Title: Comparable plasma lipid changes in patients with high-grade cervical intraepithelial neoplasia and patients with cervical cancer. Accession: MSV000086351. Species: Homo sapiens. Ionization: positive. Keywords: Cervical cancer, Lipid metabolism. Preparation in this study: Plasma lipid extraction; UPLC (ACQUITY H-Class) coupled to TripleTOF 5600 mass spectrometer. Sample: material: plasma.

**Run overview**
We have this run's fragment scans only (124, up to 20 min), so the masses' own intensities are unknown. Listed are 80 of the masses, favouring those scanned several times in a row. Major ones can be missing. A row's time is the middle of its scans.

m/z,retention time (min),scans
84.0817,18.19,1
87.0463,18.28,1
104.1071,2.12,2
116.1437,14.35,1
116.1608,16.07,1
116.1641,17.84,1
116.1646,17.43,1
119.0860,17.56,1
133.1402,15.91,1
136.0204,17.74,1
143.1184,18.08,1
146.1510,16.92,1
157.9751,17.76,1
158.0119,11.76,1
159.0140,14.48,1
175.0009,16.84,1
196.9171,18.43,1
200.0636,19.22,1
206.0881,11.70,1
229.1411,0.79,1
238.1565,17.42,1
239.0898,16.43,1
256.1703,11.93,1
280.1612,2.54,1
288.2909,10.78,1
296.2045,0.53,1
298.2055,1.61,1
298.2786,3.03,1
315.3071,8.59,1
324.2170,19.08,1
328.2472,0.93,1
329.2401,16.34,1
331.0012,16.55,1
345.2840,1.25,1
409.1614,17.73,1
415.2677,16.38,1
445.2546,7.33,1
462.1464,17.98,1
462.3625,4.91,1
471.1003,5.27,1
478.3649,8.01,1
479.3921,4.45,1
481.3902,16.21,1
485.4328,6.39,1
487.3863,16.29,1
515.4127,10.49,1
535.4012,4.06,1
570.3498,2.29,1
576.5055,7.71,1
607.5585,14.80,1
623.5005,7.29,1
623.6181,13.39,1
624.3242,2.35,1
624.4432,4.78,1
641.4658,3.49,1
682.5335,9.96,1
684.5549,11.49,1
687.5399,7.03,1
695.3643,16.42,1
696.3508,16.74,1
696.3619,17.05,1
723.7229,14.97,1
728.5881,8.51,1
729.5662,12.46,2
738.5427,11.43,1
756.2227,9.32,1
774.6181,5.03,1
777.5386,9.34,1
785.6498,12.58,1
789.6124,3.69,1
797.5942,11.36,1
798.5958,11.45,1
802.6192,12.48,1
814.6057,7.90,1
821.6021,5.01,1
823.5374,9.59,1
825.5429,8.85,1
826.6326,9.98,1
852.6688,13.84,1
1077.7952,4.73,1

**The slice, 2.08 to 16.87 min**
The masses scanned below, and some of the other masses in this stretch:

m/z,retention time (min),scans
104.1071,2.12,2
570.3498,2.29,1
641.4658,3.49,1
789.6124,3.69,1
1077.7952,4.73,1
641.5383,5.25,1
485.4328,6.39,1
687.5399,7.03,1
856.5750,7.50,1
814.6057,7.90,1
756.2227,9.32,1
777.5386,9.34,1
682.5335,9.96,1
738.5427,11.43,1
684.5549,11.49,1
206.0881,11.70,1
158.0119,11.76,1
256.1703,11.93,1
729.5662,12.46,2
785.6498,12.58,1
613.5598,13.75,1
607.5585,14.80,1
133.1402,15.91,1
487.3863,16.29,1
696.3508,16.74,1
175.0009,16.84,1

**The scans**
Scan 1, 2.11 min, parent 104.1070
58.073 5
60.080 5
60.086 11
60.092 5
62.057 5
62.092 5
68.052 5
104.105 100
Ion formula probably C5H14NO+.

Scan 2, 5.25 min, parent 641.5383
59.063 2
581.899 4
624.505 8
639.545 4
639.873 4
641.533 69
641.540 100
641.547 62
Likely inorganic or metal-containing ion.

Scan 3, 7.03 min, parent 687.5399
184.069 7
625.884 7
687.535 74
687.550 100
Ion formula probably C38H76N2O6P+.

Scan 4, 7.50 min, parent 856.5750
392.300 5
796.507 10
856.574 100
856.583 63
Ion formula probably C44H83NNaO13+. This ion alone may not settle the call.

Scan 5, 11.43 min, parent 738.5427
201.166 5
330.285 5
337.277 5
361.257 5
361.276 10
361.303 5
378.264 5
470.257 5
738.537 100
Ion formula probably C42H77NO7P+. A better scan would help confirm this.

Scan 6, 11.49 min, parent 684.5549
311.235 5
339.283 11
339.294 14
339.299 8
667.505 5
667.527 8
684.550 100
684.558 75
Ion formula probably C43H74NO5+.

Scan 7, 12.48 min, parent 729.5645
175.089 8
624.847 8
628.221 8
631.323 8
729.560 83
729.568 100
Ion formula probably C41H79NO7P+. What was isolated is the M+1 isotope of that ion.

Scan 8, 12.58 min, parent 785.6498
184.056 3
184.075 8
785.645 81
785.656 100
Likely formula C45H89N2O6P ([M+H]+, ion C45H90N2O6P+).

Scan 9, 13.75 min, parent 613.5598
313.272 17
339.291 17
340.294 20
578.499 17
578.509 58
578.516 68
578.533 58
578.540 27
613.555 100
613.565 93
Ion formula probably C37H74NO5+. What was isolated is the M+1 isotope of that ion.

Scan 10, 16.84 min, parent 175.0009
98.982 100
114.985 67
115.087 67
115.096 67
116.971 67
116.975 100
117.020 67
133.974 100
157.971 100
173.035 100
Likely inorganic or metal-containing ion.

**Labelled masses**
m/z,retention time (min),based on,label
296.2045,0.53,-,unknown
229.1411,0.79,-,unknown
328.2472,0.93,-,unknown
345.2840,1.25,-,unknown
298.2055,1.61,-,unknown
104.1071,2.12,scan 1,tentatively C5H14NO+
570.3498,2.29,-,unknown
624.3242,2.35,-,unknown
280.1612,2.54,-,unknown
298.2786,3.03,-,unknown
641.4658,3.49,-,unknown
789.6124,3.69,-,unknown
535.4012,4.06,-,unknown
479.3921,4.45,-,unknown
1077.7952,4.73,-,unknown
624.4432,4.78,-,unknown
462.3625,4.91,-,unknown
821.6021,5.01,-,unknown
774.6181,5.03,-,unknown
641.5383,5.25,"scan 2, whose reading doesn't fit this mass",unknown
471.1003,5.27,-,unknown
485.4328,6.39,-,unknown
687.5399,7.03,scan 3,tentatively C38H76N2O6P+
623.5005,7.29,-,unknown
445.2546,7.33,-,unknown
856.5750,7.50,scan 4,tentatively C44H83NNaO13+
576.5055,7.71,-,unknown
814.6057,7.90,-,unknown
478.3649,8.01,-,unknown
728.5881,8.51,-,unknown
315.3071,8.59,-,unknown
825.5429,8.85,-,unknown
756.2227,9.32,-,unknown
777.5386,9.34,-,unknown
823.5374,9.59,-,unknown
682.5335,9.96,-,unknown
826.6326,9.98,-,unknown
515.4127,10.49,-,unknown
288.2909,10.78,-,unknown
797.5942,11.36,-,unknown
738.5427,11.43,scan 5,tentatively C42H77NO7P+
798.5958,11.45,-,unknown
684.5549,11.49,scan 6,tentatively C43H74NO5+
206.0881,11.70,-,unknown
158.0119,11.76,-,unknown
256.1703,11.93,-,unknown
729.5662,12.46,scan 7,perhaps an isotope peak of C41H79NO7P+
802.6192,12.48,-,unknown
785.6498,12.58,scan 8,probably C45H89N2O6P [M+H]+
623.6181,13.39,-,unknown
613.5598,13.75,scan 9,perhaps an isotope peak of C37H74NO5+
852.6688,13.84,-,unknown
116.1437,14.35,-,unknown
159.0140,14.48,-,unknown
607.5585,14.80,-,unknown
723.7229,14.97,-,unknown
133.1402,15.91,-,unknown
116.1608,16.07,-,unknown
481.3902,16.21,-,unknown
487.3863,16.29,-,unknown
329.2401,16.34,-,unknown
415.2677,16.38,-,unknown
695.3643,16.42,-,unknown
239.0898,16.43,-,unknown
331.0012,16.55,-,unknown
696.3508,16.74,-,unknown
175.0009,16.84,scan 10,probably an inorganic or metal-containing ion
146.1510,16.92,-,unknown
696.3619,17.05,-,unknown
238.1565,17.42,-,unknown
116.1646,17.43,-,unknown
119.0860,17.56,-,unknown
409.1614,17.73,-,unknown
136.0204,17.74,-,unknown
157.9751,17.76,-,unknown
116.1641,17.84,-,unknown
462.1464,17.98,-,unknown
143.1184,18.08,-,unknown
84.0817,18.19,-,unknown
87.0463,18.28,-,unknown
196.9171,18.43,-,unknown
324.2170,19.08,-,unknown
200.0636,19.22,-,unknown